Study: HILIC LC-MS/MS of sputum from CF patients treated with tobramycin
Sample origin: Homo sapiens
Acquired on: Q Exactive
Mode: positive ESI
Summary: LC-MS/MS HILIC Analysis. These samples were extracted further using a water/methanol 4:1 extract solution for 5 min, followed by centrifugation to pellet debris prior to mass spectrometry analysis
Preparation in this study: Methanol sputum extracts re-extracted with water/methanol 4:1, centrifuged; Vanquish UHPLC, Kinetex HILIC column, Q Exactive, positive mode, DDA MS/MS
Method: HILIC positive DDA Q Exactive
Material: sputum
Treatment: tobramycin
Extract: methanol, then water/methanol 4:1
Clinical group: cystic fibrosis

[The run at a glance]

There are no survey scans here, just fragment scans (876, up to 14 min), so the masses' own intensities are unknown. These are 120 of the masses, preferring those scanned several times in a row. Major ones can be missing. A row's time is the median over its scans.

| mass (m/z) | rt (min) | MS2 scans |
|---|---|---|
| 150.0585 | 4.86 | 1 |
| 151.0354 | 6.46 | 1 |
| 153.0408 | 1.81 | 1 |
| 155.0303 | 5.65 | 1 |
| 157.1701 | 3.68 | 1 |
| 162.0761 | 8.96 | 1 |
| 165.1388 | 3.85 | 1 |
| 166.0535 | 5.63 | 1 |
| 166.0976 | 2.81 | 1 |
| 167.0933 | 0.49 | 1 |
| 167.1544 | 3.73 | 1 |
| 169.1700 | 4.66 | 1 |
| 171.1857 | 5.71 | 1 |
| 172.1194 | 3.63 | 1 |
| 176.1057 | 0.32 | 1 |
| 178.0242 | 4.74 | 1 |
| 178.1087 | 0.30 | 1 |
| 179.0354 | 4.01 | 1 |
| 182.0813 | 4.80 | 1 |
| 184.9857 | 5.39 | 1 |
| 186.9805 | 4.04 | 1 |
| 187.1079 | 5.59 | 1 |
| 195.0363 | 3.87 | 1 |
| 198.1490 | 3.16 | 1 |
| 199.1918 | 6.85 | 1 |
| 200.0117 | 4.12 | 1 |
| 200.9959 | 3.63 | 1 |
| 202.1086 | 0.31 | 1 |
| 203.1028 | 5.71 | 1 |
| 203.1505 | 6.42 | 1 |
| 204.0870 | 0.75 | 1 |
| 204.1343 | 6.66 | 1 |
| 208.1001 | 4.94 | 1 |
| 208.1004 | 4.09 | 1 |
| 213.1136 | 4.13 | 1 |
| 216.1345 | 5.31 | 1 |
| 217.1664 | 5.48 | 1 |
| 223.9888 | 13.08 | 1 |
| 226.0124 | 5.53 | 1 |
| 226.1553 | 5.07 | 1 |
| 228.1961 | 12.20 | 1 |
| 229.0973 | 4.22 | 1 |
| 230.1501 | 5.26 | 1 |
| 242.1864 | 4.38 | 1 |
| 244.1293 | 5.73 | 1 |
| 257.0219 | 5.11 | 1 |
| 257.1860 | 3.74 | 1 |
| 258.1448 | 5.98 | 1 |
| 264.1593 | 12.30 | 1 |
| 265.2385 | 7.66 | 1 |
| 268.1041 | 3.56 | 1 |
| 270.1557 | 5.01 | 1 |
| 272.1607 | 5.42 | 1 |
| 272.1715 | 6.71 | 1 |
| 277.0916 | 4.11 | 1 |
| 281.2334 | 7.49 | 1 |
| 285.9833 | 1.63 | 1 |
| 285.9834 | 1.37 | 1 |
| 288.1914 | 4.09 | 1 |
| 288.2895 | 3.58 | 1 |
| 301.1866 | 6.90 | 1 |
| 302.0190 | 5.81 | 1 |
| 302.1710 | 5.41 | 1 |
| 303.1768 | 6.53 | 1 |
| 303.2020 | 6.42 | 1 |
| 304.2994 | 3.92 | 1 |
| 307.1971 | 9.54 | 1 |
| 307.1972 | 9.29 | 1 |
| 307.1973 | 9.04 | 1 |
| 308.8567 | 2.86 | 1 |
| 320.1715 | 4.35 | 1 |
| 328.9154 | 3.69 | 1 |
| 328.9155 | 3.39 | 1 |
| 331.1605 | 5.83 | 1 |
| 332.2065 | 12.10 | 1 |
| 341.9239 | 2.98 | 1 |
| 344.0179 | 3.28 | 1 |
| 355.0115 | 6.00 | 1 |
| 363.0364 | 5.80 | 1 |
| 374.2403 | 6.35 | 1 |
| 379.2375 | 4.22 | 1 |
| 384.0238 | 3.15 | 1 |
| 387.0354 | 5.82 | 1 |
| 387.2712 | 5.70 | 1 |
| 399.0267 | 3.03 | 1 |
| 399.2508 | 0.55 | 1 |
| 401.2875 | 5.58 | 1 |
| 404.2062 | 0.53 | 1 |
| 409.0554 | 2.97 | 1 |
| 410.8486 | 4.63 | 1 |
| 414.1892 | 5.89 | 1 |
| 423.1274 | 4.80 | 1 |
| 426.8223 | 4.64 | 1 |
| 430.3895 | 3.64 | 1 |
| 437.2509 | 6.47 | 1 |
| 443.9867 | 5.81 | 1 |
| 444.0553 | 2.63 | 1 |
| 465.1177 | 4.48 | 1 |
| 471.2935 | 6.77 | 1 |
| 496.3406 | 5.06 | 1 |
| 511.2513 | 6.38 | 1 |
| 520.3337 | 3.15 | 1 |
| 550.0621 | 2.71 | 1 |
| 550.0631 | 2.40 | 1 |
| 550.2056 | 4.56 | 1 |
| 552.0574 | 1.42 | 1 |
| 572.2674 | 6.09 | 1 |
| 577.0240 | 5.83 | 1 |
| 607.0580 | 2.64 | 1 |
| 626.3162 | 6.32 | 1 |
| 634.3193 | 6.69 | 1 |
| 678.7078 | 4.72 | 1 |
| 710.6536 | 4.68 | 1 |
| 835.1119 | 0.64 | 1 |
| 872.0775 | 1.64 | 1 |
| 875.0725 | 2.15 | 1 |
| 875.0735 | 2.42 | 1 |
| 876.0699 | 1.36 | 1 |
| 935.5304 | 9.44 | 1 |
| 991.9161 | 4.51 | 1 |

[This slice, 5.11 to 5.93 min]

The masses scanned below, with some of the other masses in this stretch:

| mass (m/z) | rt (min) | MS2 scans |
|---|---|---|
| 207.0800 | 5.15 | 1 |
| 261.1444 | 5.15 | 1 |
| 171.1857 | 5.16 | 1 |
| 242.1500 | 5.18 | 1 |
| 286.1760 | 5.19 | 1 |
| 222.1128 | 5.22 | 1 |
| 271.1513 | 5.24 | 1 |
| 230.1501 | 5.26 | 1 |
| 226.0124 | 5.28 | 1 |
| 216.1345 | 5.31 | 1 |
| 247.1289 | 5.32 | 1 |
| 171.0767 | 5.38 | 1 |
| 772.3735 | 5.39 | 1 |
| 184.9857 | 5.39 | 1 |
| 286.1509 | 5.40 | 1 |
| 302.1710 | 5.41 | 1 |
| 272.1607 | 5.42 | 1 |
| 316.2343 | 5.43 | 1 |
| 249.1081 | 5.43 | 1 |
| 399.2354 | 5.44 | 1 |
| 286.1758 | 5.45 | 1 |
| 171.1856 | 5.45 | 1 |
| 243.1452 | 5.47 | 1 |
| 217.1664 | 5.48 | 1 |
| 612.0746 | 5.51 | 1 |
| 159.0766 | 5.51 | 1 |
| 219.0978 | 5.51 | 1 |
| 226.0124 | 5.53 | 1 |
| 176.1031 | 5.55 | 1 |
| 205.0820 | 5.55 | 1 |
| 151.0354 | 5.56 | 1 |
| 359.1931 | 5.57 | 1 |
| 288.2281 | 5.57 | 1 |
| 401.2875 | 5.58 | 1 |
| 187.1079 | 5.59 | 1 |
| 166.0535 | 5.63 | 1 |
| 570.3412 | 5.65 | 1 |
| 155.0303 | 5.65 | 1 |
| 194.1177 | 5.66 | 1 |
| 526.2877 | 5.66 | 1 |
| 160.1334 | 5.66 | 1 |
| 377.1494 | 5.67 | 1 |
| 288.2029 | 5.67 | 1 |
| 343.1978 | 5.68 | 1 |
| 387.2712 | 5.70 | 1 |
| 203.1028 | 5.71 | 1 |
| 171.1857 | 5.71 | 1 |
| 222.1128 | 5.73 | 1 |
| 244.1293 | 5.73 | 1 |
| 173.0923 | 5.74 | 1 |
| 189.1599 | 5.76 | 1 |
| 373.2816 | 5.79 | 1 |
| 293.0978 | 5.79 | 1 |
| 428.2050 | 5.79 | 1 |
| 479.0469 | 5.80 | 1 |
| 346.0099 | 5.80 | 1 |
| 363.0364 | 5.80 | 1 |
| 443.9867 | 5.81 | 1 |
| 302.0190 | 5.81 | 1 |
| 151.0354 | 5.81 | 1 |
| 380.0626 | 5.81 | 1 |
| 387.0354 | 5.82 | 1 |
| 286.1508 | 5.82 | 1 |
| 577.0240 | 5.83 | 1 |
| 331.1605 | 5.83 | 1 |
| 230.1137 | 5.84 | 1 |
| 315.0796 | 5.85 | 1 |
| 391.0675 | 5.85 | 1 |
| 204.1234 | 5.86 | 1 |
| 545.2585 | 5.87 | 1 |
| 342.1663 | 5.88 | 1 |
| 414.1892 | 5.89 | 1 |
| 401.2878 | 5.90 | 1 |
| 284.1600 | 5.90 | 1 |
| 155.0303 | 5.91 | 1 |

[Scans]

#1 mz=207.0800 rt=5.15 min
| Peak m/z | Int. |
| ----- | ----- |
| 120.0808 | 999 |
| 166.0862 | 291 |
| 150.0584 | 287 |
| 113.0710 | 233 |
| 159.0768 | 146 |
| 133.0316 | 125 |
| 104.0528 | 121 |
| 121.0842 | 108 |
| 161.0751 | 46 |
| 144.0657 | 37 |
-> The ion is C7H15N2O3S+. Some main peaks are unassigned, so the spectrum may be mixed.

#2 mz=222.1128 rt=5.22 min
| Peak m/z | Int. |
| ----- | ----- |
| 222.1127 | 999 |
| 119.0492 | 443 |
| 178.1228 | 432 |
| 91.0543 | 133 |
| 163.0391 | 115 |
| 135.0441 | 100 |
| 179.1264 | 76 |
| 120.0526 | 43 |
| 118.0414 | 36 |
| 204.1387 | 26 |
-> The ion is C12H16NO3+. Confidence 1.00.
Assigned peaks:
  91.0543: C7H7+
  119.0492: C8H7O+
  135.0441: C8H7O2+ (C4H9NO lost)
  163.0391: C9H7O3+ (C3H9N lost)
  178.1228: C11H16NO+ (CO2 lost)
  222.1127: C12H16NO3+ precursor

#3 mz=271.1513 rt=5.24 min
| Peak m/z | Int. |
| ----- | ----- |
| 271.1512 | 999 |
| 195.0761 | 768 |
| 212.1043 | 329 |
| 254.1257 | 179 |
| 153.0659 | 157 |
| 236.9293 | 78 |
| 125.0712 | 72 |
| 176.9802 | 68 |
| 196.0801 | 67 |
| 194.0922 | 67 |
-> Ion C10H19N6O3+, likely [M+H]+ of C10H18N6O3; structure open. Confidence 0.94. Class: Carboxylic acids and derivatives.
Possible structures for C10H18N6O3 [M+H]+ (probability):
  N=C(N)NCCCC1NC(=O)C(CC(N)=O)NC1=O (in silico) 0.13
  other 0.87
Assigned peaks:
  125.0712: C6H9N2O+
  153.0659: C7H9N2O2+
  194.0922: C9H12N3O2+ (CH7N3O lost)
  254.1257: C10H16N5O3+ (NH3 lost)
  271.1512: C10H19N6O3+ precursor

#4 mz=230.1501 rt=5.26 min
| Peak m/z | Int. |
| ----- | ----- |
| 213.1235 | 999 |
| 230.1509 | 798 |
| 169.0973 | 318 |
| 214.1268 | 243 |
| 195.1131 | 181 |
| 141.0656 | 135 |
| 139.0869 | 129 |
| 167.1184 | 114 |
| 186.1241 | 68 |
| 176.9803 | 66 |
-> Ion C10H20N3O3+, likely [M+H]+ of C10H19N3O3; structure open. Confidence 0.88.
Possible structures for C10H19N3O3 [M+H]+ (probability):
  CC(O)C1NC(=O)C(CCCCN)NC1=O (in silico) 0.15
  other 0.85
Assigned peaks:
  139.0869: C7H11N2O+ (C3H9NO2 lost)
  141.0656: C6H9N2O2+ (C4H11NO lost)
  167.1184: C9H15N2O+ (CH5NO2 lost)
  169.0973: C8H13N2O2+ (C2H7NO lost)
  186.1241: C8H16N3O2+ (C2H4O lost)
  195.1131: C10H15N2O2+ (H2O + NH3 lost)
  213.1235: C10H17N2O3+ (NH3 lost)
  230.1509: C10H20N3O3+ precursor

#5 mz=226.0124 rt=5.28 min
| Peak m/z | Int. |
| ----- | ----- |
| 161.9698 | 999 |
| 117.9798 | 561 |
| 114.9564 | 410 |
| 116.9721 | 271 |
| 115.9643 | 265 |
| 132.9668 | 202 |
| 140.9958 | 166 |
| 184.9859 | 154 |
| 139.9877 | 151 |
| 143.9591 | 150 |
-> Reads as inorganic or metal-containing ion. Confidence 0.80.

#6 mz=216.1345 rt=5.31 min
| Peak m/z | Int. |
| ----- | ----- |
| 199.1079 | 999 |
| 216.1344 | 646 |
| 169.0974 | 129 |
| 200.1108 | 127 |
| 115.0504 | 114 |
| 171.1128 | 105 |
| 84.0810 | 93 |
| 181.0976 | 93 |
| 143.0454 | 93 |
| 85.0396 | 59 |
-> The ion is C9H18N3O3+. Confidence 0.99. Class: Carboxylic acids and derivatives.
Assigned peaks:
  84.0810: C5H10N+
  85.0396: C3H5N2O+
  115.0504: C4H7N2O2+
  143.0454: C5H7N2O3+ (C4H11N lost)
  169.0974: C8H13N2O2+ (CH5NO lost)
  171.1128: C8H15N2O2+ (CH3NO lost)
  181.0976: C9H13N2O2+ (H2O + NH3 lost)
  199.1079: C9H15N2O3+ (NH3 lost)
  216.1344: C9H18N3O3+ precursor

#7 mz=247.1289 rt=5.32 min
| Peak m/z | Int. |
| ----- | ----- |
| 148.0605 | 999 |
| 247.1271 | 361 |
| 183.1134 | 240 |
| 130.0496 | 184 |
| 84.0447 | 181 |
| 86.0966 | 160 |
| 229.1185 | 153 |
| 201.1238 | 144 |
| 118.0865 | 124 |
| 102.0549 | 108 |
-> Ion C10H19N2O5+, likely [M+H]+ of C10H18N2O5; structure open. Confidence 0.97. Class: Carboxylic acids and derivatives.
Assigned peaks:
  84.0447: C4H6NO+
  86.0966: C5H12N+
  102.0549: C4H8NO2+
  118.0865: C5H12NO2+
  130.0496: C5H8NO3+
  148.0605: C5H10NO4+ (C5H9NO lost)
  183.1134: C9H15N2O2+ (CH2O2 + H2O lost)
  201.1238: C9H17N2O3+ (CH2O2 lost)
  229.1185: C10H17N2O4+ (H2O lost)
  247.1271: C10H19N2O5+ precursor

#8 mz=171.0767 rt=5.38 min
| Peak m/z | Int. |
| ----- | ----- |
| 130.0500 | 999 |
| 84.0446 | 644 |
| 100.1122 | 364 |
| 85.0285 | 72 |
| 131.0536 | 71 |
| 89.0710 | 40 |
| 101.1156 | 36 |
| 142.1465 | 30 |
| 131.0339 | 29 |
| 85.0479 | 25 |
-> The ion is C7H11N2O3+. Confidence 0.99.
Assigned peaks:
  84.0446: C4H6NO+ (C3H5NO2 lost)
  85.0285: C4H5O2+ (C3H6N2O lost)
  130.0500: C5H8NO3+ (C2H3N lost)

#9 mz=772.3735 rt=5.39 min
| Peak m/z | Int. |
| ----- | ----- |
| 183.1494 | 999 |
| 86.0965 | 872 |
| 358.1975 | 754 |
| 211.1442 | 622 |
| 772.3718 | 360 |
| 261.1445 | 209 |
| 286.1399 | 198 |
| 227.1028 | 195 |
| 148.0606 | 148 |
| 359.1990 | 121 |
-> Ion C33H54N7O14+, likely [M+H]+ of C33H53N7O14; structure open. Confidence 0.92. Class: Polypeptides.
Assigned peaks:
  86.0965: C5H12N+
  148.0606: C5H10NO4+
  183.1494: C10H19N2O+
  211.1442: C11H19N2O2+
  227.1028: C10H15N2O4+
  261.1445: C11H21N2O5+
  286.1399: C12H20N3O5+
  772.3718: C33H54N7O14+ precursor

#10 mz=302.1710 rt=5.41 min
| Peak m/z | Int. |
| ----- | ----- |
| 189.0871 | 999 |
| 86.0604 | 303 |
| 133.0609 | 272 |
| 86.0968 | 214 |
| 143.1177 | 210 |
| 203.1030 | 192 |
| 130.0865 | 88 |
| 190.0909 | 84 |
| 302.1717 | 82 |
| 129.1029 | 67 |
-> Ion C13H24N3O5+, likely [M+H]+ of C13H23N3O5; structure open. Confidence 0.94. Class: Carboxylic acids and derivatives.
Possible structures for C13H23N3O5 [M+H]+ (probability):
  CC(C)CC(N)C(=O)N1CC(O)CC1C(=O)NCC(=O)O (in silico) 0.09
  CCC(C)C(N)C(=O)N1CC(O)CC1C(=O)NCC(=O)O (in silico) 0.06
  other 0.85
Assigned peaks:
  86.0604: C4H8NO+
  86.0968: C5H12N+
  129.1029: C6H13N2O+
  130.0865: C6H12NO2+
  133.0609: C4H9N2O3+
  143.1177: C7H15N2O+
  189.0871: C7H13N2O4+
  203.1030: C8H15N2O4+ (C5H9NO lost)
  302.1717: C13H24N3O5+ precursor

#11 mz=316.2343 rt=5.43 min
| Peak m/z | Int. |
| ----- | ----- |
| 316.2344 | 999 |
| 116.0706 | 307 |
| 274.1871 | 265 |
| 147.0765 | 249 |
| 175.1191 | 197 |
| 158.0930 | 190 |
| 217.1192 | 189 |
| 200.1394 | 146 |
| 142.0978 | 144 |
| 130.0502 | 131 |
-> Losses from the precursor: C3H6 to 274.1871. Ranked ion formulas (unconfirmed): C14H30N5O3+ 0.90. If right, neutral C14H29N5O3, [M+H]+. If C14H30N5O3+: assigned product ions: 274.1871 C11H24N5O3+, 200.1394 C9H18N3O2+, 175.1191 C6H15N4O2+, 158.0930 C6H12N3O2+, 147.0765 C5H11N2O3+, 142.0978 C6H12N3O+, 130.0502 C5H8NO3+, 116.0706 C5H10NO2+. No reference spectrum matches.

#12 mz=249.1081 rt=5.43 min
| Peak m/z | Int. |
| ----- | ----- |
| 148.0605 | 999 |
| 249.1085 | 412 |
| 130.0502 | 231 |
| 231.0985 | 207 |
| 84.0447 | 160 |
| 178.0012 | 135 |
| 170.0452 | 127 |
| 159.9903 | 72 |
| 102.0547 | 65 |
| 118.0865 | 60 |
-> Ion C9H17N2O6+, likely [M+H]+ of C9H16N2O6; structure open. Confidence 0.88. Class: Carboxylic acids and derivatives.
Possible structures for C9H16N2O6 [M+H]+ (probability):
  2-[(4-amino-3-hydroxybutanoyl)amino]pentanedioic acid, NCC(O)CC(=O)NC(CCC(=O)O)C(=O)O 0.13
  Thr-Glu, CC(O)C(N)C(=O)NC(CCC(=O)O)C(=O)O 0.11
  other 0.76
Assigned peaks:
  84.0447: C4H6NO+
  102.0547: C4H8NO2+
  118.0865: C5H12NO2+
  130.0502: C5H8NO3+
  148.0605: C5H10NO4+
  170.0452: C7H8NO4+
  231.0985: C9H15N2O5+ (H2O lost)
  249.1085: C9H17N2O6+ precursor

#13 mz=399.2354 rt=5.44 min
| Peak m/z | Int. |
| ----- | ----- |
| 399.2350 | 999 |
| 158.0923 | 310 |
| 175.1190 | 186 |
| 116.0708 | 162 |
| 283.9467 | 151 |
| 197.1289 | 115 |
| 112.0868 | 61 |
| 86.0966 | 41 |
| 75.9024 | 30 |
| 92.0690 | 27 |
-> Ion C17H31N6O5+, likely [M+H]+ of C17H30N6O5; structure open. Confidence 0.92. Class: Polypeptides.
Possible structures for C17H30N6O5 [M+H]+ (probability):
  CC(C)CC(NC(=O)C1CCC(=O)N1)C(=O)NC(CCCN=C(N)N)C(=O)O 0.45
  Pyroglutamylisoleucylarginine, CCC(C)C(NC(=O)C1CCC(=O)N1)C(=O)NC(CCCN=C(N)N)C(=O)O 0.12
  other 0.43
Assigned peaks:
  86.0966: C5H12N+
  112.0868: C5H10N3+
  116.0708: C5H10NO2+
  158.0923: C6H12N3O2+
  175.1190: C6H15N4O2+
  197.1289: C10H17N2O2+
  399.2350: C17H31N6O5+ precursor

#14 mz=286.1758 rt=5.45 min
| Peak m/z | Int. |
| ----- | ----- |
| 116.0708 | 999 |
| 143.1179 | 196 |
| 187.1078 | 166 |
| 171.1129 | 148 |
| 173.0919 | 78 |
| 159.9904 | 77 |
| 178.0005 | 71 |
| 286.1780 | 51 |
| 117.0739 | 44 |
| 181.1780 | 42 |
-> Ion C13H24N3O4+, likely [M+H]+ of C13H23N3O4; structure open. Confidence 0.96. Class: Carboxylic acids and derivatives.
Possible structures for C13H23N3O4 [M+H]+ (probability):
  Gly-Leu-Pro, CC(C)CC(NC(=O)CN)C(=O)N1CCCC1C(=O)O 0.14
  Ala-Val-Pro, CC(N)C(=O)NC(C(=O)N1CCCC1C(=O)O)C(C)C 0.09
  Gly-Ile-Pro, CCC(C)C(NC(=O)CN)C(=O)N1CCCC1C(=O)O 0.06
  CC(C)CC(N)C(=O)NCC(=O)N1CCCC1C(=O)O 0.06
  Val-Ala-Pro, CC(NC(=O)C(N)C(C)C)C(=O)N1CCCC1C(=O)O 0.03
  other 0.62
Assigned peaks:
  116.0708: C5H10NO2+
  143.1179: C7H15N2O+
  171.1129: C8H15N2O2+
  173.0919: C7H13N2O3+
  187.1078: C8H15N2O3+ (C5H9NO lost)
  286.1780: C13H24N3O4+ precursor

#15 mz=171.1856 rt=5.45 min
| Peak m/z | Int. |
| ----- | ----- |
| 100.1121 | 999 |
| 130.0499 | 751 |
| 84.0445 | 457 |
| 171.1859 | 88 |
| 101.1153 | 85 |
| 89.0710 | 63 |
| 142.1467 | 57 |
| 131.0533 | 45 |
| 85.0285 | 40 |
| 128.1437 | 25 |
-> The ion is C10H23N2+. A better scan would help confirm this. Some main peaks are unassigned, so the spectrum may be mixed.

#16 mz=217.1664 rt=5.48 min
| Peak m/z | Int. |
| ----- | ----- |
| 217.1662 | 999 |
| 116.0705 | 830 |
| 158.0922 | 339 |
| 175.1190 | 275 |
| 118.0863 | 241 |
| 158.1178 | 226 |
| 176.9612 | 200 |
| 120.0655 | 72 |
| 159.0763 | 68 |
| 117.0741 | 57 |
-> Ion C9H21N4O2+, likely [M+H]+ of C9H20N4O2; structure open. Confidence 0.85. Class: Carboxylic acids and derivatives.
Possible structures for C9H20N4O2 [M+H]+ (probability):
  2-amino-5-[(N'-propylcarbamimidoyl)amino]pentanoic acid, CCCNC(=N)NCCCC(N)C(=O)O 0.47
  N-Propyl-arginine, CCCNC(CCCN=C(N)N)C(=O)O 0.18
  other 0.35
Assigned peaks:
  116.0705: C5H10NO2+
  118.0863: C5H12NO2+ (C4H9N3 lost)
  158.0922: C6H12N3O2+ (C3H9N lost)
  158.1178: C8H16NO2+ (CH5N3 lost)
  175.1190: C6H15N4O2+ (C3H6 lost)
  217.1662: C9H21N4O2+ precursor

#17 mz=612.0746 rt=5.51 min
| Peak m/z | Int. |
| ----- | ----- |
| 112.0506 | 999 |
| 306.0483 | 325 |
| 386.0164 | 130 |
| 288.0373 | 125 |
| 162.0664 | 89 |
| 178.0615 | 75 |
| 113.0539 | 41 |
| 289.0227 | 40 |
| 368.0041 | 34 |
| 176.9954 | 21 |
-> Ion C18H24N5O15P2+, likely [M+H]+ of C18H23N5O15P2; structure open. Confidence 0.96. Class: Pyrimidine nucleotides.
Possible structures for C18H23N5O15P2 [M+H]+ (probability):
  Nc1ccn(C2OC3COP(=O)(O)OC4C(COP(=O)(O)OC3C2O)OC(n2ccc(=O)[nH]c2=O)C4O)c(=O)n1 0.11
  Nc1ccn(C2OC(COP(=O)(O)OC3C(CO)OC(n4ccc(=O)[nH]c4=O)C3O)C3OP(=O)(O)OC32)c(=O)n1 (in silico) 0.06
  other 0.83
Assigned peaks:
  112.0506: C4H6N3O+
  162.0664: C8H8N3O+
  178.0615: C8H8N3O2+

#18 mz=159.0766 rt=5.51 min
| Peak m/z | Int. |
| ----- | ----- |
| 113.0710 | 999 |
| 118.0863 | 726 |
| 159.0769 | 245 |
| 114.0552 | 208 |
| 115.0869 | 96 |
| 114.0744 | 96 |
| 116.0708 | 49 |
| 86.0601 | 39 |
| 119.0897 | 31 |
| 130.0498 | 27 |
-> The ion is C6H11N2O3+. Confidence 1.00. Class: Carboxylic acids and derivatives. Possibly formed in the source.
Assigned peaks:
  113.0710: C5H9N2O+ (CH2O2 lost)
  114.0552: C5H8NO2+ (CH3NO lost)
  115.0869: C5H11N2O+ (CO2 lost)
  116.0708: C5H10NO2+ (HNCO lost)
  159.0769: C6H11N2O3+ precursor

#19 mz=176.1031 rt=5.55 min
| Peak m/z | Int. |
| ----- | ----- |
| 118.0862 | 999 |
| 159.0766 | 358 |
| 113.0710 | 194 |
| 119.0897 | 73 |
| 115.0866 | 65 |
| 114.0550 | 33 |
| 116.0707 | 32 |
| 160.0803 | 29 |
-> [M+H]+ of C6H13N3O3, probably Citrulline, NC(=O)NCCCC(N)C(=O)O. Confidence 0.86. Class: Carboxylic acids and derivatives.
Possible structures for C6H13N3O3 [M+H]+ (probability):
  Citrulline, NC(=O)NCCCC(N)C(=O)O 0.86
  other 0.14
Assigned peaks:
  113.0710: C5H9N2O+ (CH5NO2 lost)
  115.0866: C5H11N2O+ (CH3NO2 lost)
  118.0862: C5H12NO2+ (CH2N2O lost)
  159.0766: C6H11N2O3+ (NH3 lost)

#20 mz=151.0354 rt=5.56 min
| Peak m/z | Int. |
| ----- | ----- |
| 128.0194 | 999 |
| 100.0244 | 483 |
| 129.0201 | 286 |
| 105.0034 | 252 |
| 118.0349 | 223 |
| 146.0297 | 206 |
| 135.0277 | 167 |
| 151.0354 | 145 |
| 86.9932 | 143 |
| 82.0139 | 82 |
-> Reads as magnesium adduct ion (MgC5H7N2O2+). Confidence 0.79.

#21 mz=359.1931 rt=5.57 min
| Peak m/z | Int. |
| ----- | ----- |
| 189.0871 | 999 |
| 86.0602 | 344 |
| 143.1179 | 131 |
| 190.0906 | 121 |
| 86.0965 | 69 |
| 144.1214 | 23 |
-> Ion C15H27N4O6+, likely [M+H]+ of C15H26N4O6; structure open. Confidence 1.00. Class: Carboxylic acids and derivatives.
Possible structures for C15H26N4O6 [M+H]+ (probability):
  CC(C)CC(NC(=O)CN)C(=O)N1CC(O)CC1C(=O)NCC(=O)O (in silico) 0.10
  CCC(C)C(NC(=O)CN)C(=O)N1CC(O)CC1C(=O)NCC(=O)O (in silico) 0.04
  other 0.86
Assigned peaks:
  86.0602: C4H8NO+
  86.0965: C5H12N+
  143.1179: C7H15N2O+
  189.0871: C7H13N2O4+

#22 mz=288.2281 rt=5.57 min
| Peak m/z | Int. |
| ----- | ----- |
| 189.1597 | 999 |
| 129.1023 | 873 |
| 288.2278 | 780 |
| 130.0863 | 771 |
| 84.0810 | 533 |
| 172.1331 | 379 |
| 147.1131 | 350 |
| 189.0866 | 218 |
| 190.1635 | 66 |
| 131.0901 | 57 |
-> Ranked ion formulas (unconfirmed): C14H30N3O3+ 0.79. If right, neutral C14H29N3O3, [M+H]+. If C14H30N3O3+: fragments: 189.1597 C9H21N2O2+, 172.1331 C9H18NO2+, 147.1131 C6H15N2O2+, 130.0863 C6H12NO2+, 129.1023 C6H13N2O+, 84.0810 C5H10N+. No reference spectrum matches.

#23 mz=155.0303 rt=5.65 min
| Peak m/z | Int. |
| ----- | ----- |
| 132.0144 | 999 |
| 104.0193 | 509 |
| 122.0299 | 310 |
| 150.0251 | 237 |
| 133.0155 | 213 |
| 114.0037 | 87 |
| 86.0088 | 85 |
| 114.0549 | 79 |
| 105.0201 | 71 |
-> Reads as magnesium adduct ion (MgC4H7N2O3+). Confidence 0.73.

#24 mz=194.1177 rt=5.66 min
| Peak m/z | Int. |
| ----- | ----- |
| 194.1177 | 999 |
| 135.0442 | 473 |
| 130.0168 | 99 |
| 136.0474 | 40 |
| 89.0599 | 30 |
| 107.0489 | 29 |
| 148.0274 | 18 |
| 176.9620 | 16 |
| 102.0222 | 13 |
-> The ion is C11H16NO2+. Confidence 0.99.
Assigned peaks:
  107.0489: C7H7O+ (C4H9NO lost)
  135.0442: C8H7O2+ (C3H9N lost)
  194.1177: C11H16NO2+ precursor

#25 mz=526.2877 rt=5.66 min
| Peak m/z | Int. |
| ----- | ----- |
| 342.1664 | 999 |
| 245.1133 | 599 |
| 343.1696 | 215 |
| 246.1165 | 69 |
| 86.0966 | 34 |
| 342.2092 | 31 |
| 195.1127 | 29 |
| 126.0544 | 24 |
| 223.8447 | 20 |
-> Ion C24H40N5O8+, likely [M+H]+ of C24H39N5O8; structure open. Confidence 0.72.
Possible structures for C24H39N5O8 [M+H]+ (probability):
  CCC(C)C(N)C(=O)NC(C)C(=O)N1CCCC1C(=O)N1CCCC1C(=O)NC(CCC(=O)O)C(=O)O 0.21
  CCC(C)C(NC(=O)C(C)N)C(=O)N1CCCC1C(=O)N1CCCC1C(=O)NC(CCC(=O)O)C(=O)O (in silico) 0.04
  CC(C)CC(NC(=O)C(C)N)C(=O)N1CCCC1C(=O)N1CCCC1C(=O)NC(CCC(=O)O)C(=O)O (in silico) 0.04
  other 0.71
Assigned peaks:
  245.1133: C10H17N2O5+
  342.1664: C15H24N3O6+

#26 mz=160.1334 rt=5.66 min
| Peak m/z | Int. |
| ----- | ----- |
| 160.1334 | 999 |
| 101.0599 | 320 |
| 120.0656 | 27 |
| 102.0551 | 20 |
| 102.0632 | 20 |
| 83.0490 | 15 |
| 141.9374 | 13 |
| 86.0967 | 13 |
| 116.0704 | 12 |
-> The ion is C8H18NO2+. Confidence 0.99.
Possible structures (probability):
  (2-hydroxy-4-oxopentyl)-trimethylazanium, CC(=O)CC(O)C[N+](C)(C)C as [M]+ 0.26
  methacholine, CC(=O)OC(C)C[N+](C)(C)C as [M]+ 0.13
  4-aminovaleric acid betaine, CC(CCC(=O)[O-])[N+](C)(C)C as [M+H]+ 0.06
  other 0.55
Assigned peaks:
  83.0490: C5H7O+
  101.0599: C5H9O2+ (C3H9N lost)
  102.0551: C4H8NO2+ (C4H10 lost)
  160.1334: C8H18NO2+ precursor

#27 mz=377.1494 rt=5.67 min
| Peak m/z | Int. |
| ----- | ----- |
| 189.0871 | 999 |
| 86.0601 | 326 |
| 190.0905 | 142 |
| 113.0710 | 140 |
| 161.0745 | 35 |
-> Ion C14H25N4O6S+, likely [M+H]+ of C14H24N4O6S; structure open. Confidence 0.80. Class: Carboxylic acids and derivatives.
Possible structures for C14H24N4O6S [M+H]+ (probability):
  CSCCC(N)C(=O)NCC(=O)N1CC(O)CC1C(=O)NCC(=O)O (in silico) 0.17
  CSCCC(NC(=O)CN)C(=O)N1CC(O)CC1C(=O)NCC(=O)O 0.05
  other 0.78
Assigned peaks:
  86.0601: C4H8NO+
  113.0710: C5H9N2O+
  189.0871: C7H13N2O4+

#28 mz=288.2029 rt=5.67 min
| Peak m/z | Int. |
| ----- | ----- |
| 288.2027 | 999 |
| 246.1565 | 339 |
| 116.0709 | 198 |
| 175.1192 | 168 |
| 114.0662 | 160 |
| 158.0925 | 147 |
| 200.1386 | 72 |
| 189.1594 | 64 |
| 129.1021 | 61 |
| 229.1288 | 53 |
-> Losses from the precursor: C3H6 to 246.1565, C3H9N to 229.1288. Fragments with one fitting formula: 158.0925 C6H12N3O2+, 129.1021 C6H13N2O+, 114.0662 C4H8N3O+. Ranked ion formulas (unconfirmed): C12H26N5O3+ 0.26. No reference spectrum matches.

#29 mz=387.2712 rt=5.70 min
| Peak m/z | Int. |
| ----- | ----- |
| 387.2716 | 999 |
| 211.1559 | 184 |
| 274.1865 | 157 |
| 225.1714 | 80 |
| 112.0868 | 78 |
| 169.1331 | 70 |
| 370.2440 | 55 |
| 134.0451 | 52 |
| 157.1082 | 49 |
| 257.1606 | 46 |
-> Ion C17H35N6O4+, likely [M+H]+ of C17H34N6O4; structure open. Confidence 0.98. Class: Polypeptides.
Possible structures for C17H34N6O4 [M+H]+ (probability):
  Arg-Val-Ile, CCC(C)C(NC(=O)C(NC(=O)C(N)CCCN=C(N)N)C(C)C)C(=O)O 0.26
  Arg-Val-Leu, CC(C)CC(NC(=O)C(NC(=O)C(N)CCCN=C(N)N)C(C)C)C(=O)O 0.06
  other 0.68
Assigned peaks:
  112.0868: C5H10N3+
  134.0451: C4H8NO4+
  157.1082: C6H13N4O+
  169.1331: C9H17N2O+
  211.1559: C10H19N4O+
  225.1714: C11H21N4O+
  257.1606: C11H21N4O3+
  274.1865: C11H24N5O3+
  370.2440: C17H32N5O4+ (NH3 lost)
  387.2716: C17H35N6O4+ precursor

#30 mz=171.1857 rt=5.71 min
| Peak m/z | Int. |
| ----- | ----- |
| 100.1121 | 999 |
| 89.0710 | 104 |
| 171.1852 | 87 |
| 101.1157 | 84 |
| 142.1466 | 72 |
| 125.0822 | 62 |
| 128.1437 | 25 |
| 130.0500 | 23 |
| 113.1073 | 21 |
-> Ion C10H23N2+, likely [M+H]+ of C10H22N2; structure open. Confidence 0.88.
Assigned peaks:
  100.1121: C6H14N+ (C4H9N lost)
  171.1852: C10H23N2+ precursor

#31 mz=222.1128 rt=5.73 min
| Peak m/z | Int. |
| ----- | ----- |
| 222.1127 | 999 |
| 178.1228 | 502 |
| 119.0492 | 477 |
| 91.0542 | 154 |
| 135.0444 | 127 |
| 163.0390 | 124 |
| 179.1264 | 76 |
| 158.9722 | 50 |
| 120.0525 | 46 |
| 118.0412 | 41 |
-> The ion is C12H16NO3+. Confidence 1.00.
Assigned peaks:
  91.0542: C7H7+
  119.0492: C8H7O+
  135.0444: C8H7O2+ (C4H9NO lost)
  163.0390: C9H7O3+ (C3H9N lost)
  178.1228: C11H16NO+ (CO2 lost)
  222.1127: C12H16NO3+ precursor

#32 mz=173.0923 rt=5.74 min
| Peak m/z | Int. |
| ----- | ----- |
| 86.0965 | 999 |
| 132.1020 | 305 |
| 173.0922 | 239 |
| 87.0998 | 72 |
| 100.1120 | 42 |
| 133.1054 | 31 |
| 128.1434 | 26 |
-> Tentatively 4-(1H-imidazol-5-yl)butane-1,2,3-triol, OCC(O)C(O)Cc1cnc[nH]1 (C7H12N2O3, [M+H]+). Confidence 0.55.
Possible structures for C7H12N2O3 [M+H]+ (probability):
  4-(1H-imidazol-5-yl)butane-1,2,3-triol, OCC(O)C(O)Cc1cnc[nH]1 0.55
  other 0.45
Assigned peaks:
  86.0965: C5H12N+ (C2HNO3 lost)
  173.0922: C7H13N2O3+ precursor

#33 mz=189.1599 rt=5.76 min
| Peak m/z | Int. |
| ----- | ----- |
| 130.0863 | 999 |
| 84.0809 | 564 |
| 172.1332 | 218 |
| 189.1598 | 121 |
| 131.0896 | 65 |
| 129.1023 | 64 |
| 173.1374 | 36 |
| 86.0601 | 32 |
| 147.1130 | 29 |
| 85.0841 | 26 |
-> The ion is C9H21N2O2+. Confidence 1.00. Class: Carboxylic acids and derivatives.
Assigned peaks:
  84.0809: C5H10N+
  129.1023: C6H13N2O+ (C3H8O lost)
  130.0863: C6H12NO2+ (C3H9N lost)
  172.1332: C9H18NO2+ (NH3 lost)
  189.1598: C9H21N2O2+ precursor

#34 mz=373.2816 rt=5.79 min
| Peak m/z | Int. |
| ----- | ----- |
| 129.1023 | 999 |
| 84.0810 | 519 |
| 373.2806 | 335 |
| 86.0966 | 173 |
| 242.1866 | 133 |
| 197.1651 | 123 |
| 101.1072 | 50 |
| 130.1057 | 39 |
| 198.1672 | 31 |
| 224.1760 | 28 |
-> [M+H]+ of C18H36N4O4; a weak lead is Leu-Lys-Leu, CC(C)CC(N)C(=O)NC(CCCCN)C(=O)NC(CC(C)C)C(=O)O or something close to it. Confidence 0.52. Class: Polypeptides.
Assigned peaks:
  84.0810: C5H10N+
  86.0966: C5H12N+
  101.1072: C5H13N2+
  129.1023: C6H13N2O+
  197.1651: C11H21N2O+
  242.1866: C12H24N3O2+
  373.2806: C18H37N4O4+ precursor

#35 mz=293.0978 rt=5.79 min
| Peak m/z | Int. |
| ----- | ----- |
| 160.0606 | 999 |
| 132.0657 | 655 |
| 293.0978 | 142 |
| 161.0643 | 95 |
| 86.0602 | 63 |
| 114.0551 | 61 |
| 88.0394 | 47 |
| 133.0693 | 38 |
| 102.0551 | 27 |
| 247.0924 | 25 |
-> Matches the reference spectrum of EDTA. Formula C10H16N2O8, ion [M+H]+, structure O=C(O)CN(CCN(CC(=O)O)CC(=O)O)CC(=O)O. (Organic acids and derivatives / Carboxylic acids and derivatives).
Assigned peaks:
  86.0602: C4H8NO+
  88.0394: C3H6NO2+
  102.0551: C4H8NO2+
  114.0551: C5H8NO2+
  132.0657: C5H10NO3+
  160.0606: C6H10NO4+
  247.0924: C9H15N2O6+ (CH2O2 lost)
  293.0978: C10H17N2O8+ precursor

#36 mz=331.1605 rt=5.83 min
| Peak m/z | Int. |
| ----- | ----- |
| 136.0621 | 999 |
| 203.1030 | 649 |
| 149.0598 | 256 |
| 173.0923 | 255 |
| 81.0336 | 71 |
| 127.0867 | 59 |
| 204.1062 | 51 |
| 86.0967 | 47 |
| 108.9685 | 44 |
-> Fragments with one fitting formula: 173.0923 C7H13N2O3+, 136.0621 C5H6N5+, 127.0867 C6H11N2O+, 81.0336 C5H5O+. Commonly read as 136.0621 (protonated adenine), though other structures fit. Formula: undetermined. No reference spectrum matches.

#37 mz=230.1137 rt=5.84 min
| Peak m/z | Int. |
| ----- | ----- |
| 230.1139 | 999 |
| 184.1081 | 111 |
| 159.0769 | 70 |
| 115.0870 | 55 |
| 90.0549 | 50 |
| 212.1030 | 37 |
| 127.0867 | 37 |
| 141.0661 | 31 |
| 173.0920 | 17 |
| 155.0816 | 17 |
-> The ion is C9H16N3O4+. Confidence 1.00.
Assigned peaks:
  90.0549: C3H8NO2+
  115.0870: C5H11N2O+
  127.0867: C6H11N2O+
  141.0661: C6H9N2O2+ (C3H7NO2 lost)
  155.0816: C7H11N2O2+ (C2H5NO2 lost)
  159.0769: C6H11N2O3+ (C3H5NO lost)
  173.0920: C7H13N2O3+ (C2H3NO lost)
  184.1081: C8H14N3O2+ (CH2O2 lost)
  212.1030: C9H14N3O3+ (H2O lost)
  230.1139: C9H16N3O4+ precursor

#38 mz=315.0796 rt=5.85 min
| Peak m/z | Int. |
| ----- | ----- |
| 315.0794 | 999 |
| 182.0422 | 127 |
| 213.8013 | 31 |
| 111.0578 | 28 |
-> Elutes with scan 35, and together they fit one molecule, C10H16N2O8, as [M+H]+ there and [M+Na]+ here. Tentatively EDTA, O=C(O)CN(CCN(CC(=O)O)CC(=O)O)CC(=O)O (C10H16N2O8, [M+Na]+). Confidence 0.63. Class: Carboxylic acids and derivatives.
Possible structures for C10H16N2O8 [M+Na]+ (probability):
  EDTA, O=C(O)CN(CCN(CC(=O)O)CC(=O)O)CC(=O)O 0.63
  other 0.37
Assigned peaks:
  182.0422: C6H9NNaO4+
  315.0794: C10H16N2NaO8+ precursor

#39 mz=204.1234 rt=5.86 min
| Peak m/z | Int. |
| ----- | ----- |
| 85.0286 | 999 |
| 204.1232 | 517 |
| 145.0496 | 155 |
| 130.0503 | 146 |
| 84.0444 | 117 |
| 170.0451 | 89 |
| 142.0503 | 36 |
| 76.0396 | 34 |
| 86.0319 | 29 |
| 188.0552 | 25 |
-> [M]+ of C9H18NO4: Acetylcarnitine, CC(=O)OC(CC(=O)O)C[N+](C)(C)C. Confidence 0.93.
Possible structures for C9H18NO4 [M]+ (probability):
  Acetylcarnitine, CC(=O)OC(CC(=O)O)C[N+](C)(C)C 0.93
  other 0.07
Assigned peaks:
  84.0444: C4H6NO+
  85.0286: C4H5O2+ acylcarnitine marker
  130.0503: C5H8NO3+ (C4H10O lost)
  145.0496: C6H9O4+ (C3H9N lost)
  204.1232: C9H18NO4+ precursor

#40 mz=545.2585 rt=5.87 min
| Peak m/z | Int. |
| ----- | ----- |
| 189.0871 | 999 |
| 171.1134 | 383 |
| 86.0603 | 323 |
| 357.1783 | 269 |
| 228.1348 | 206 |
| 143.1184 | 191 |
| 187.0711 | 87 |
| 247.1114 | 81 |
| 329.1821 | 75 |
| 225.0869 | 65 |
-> Fragments with one fitting formula: 143.1184 C7H15N2O+, 86.0603 C4H8NO+. Formula: undetermined. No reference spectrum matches.

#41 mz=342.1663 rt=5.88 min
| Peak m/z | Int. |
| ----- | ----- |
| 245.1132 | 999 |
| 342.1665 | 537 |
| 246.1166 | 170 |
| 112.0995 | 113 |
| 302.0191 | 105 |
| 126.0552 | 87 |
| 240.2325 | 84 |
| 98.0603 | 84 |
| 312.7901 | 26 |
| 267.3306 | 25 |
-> Fragments with one fitting formula: 126.0552 C6H8NO2+, 98.0603 C5H8NO+. Ranked ion formulas (unconfirmed): C15H24N3O6+ 0.12. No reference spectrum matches.

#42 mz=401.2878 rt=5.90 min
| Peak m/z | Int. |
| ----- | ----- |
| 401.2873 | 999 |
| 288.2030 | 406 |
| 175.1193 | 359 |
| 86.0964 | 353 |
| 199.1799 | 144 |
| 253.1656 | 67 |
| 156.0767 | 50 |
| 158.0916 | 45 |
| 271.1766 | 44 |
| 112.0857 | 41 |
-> Ion C18H37N6O4+, likely [M+H]+ of C18H36N6O4; structure open. Confidence 0.95. Class: Polypeptides.
Assigned peaks:
  86.0964: C5H12N+
  156.0767: C6H10N3O2+
  158.0916: C6H12N3O2+
  175.1193: C6H15N4O2+
  199.1799: C11H23N2O+
  253.1656: C12H21N4O2+
  271.1766: C12H23N4O3+
  288.2030: C12H26N5O3+
  401.2873: C18H37N6O4+ precursor

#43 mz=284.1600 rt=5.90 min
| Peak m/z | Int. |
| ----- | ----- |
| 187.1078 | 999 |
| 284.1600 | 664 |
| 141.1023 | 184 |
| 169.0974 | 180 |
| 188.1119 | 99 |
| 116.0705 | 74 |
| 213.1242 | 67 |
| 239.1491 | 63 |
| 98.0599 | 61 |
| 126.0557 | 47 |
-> Tentative composition C13H22N3O4+. Confidence 0.66.
Possible structures for C13H21N3O4 [M+H]+ (probability):
  Pro-Ala-Pro, CC(NC(=O)C1CCCN1)C(=O)N1CCCC1C(=O)O 0.29
  Pro-Pro-Ala, CC(NC(=O)C1CCCN1C(=O)C1CCCN1)C(=O)O 0.12
  other 0.59
Assigned peaks:
  98.0599: C5H8NO+
  116.0705: C5H10NO2+
  126.0557: C6H8NO2+
  141.1023: C7H13N2O+
  169.0974: C8H13N2O2+
  187.1078: C8H15N2O3+ (C5H7NO lost)
  213.1242: C10H17N2O3+ (C3H5NO lost)
  284.1600: C13H22N3O4+ precursor

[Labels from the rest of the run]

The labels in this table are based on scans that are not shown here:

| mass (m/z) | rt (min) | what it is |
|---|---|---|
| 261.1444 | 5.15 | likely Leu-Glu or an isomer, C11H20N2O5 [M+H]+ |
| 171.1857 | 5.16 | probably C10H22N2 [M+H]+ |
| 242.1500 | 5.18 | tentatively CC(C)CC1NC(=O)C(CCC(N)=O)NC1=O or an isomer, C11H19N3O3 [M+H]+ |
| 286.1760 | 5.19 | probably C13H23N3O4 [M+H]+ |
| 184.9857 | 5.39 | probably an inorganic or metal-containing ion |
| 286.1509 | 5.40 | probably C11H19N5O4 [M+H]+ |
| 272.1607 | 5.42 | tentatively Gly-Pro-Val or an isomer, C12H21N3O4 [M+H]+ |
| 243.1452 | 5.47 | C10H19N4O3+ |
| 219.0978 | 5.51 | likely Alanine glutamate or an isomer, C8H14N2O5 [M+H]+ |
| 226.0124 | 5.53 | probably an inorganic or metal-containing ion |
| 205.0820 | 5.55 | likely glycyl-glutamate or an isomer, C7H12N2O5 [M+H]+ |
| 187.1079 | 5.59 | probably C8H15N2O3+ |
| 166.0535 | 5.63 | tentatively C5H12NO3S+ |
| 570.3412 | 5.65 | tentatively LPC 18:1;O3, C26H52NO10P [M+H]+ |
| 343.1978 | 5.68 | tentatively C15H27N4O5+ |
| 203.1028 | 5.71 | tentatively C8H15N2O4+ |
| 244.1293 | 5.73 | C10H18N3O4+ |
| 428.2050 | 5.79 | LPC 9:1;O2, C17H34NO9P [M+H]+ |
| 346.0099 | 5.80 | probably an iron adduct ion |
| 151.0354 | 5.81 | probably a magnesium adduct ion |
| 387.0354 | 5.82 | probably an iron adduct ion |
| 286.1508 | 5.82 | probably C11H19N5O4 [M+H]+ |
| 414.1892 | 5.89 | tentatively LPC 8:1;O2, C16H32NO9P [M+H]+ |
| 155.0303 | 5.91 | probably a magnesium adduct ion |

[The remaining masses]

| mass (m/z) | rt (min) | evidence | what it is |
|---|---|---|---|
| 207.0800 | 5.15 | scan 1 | probably C7H15N2O3S+ (the spectrum may be mixed) |
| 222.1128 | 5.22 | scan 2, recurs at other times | C12H16NO3+ (perhaps background, or a peak's tail) |
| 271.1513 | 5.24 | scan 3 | probably C10H18N6O3 [M+H]+ |
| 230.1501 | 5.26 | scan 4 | probably C10H19N3O3 [M+H]+ |
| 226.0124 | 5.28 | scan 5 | probably an inorganic or metal-containing ion |
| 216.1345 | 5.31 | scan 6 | C9H18N3O3+ |
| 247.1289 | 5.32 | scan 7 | probably C10H18N2O5 [M+H]+ |
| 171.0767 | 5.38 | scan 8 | C7H11N2O3+ |
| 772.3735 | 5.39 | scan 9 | probably C33H53N7O14 [M+H]+ |
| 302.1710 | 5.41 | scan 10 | probably C13H23N3O5 [M+H]+ |
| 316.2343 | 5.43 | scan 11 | no label |
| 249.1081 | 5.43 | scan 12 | probably C9H16N2O6 [M+H]+ |
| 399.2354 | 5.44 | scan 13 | probably C17H30N6O5 [M+H]+ |
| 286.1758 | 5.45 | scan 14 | probably C13H23N3O4 [M+H]+ |
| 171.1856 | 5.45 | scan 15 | probably C10H23N2+ (the spectrum may be mixed) |
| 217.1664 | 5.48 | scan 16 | probably C9H20N4O2 [M+H]+ |
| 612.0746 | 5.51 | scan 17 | probably C18H23N5O15P2 [M+H]+ |
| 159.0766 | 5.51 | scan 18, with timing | probably [M+H-NH3]+ of the molecule that gives 176.1031 (likely Citrulline) |
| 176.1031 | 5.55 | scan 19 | likely Citrulline, C6H13N3O3 [M+H]+ |
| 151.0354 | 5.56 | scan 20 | probably a magnesium adduct ion |
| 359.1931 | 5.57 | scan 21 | probably C15H26N4O6 [M+H]+ |
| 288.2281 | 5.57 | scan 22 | no label |
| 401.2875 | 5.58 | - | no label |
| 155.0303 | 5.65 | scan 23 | probably a magnesium adduct ion |
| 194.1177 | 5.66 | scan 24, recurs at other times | C11H16NO2+ (perhaps background, or a peak's tail) |
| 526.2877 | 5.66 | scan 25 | probably C24H39N5O8 [M+H]+ |
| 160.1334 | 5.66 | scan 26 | C8H18NO2+ |
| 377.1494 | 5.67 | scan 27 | probably C14H24N4O6S [M+H]+ |
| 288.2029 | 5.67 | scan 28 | no label |
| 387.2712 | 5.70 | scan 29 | probably C17H34N6O4 [M+H]+ |
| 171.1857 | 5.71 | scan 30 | probably C10H22N2 [M+H]+ |
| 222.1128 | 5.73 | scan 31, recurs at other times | C12H16NO3+ (perhaps background, or a peak's tail) |
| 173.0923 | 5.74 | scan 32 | tentatively 4-(1H-imidazol-5-yl)butane-1,2,3-triol, C7H12N2O3 [M+H]+ |
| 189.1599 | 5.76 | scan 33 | C9H21N2O2+ |
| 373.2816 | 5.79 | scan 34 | tentatively Leu-Lys-Leu or an isomer, C18H36N4O4 [M+H]+ |
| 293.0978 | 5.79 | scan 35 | putatively EDTA, C10H16N2O8 [M+H]+, usually a lab contaminant |
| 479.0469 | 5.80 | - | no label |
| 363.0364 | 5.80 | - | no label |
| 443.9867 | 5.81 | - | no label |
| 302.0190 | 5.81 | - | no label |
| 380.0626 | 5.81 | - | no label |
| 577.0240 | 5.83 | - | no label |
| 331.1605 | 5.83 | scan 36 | no label |
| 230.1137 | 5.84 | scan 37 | C9H16N3O4+ |
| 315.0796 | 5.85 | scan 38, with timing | probably [M+Na]+ of the molecule that gives 293.0978 (putatively EDTA), usually a lab contaminant |
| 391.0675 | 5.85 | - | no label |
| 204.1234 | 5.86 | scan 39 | Acetylcarnitine, C9H18NO4 [M]+ |
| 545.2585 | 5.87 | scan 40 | no label |
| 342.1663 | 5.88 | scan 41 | no label |
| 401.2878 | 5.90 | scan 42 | probably C18H36N6O4 [M+H]+ |
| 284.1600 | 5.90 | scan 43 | tentatively C13H22N3O4+ |

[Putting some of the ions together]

- At 5.55 min, 2 masses probably come from one molecule, likely Citrulline (C6H13N3O3): 176.1031 [M+H]+ and 159.0766 [M+H-NH3]+.
- At 5.79 min, 2 masses probably come from one molecule, putatively EDTA (C10H16N2O8), usually a lab contaminant: 293.0978 [M+H]+ and 315.0796 [M+Na]+.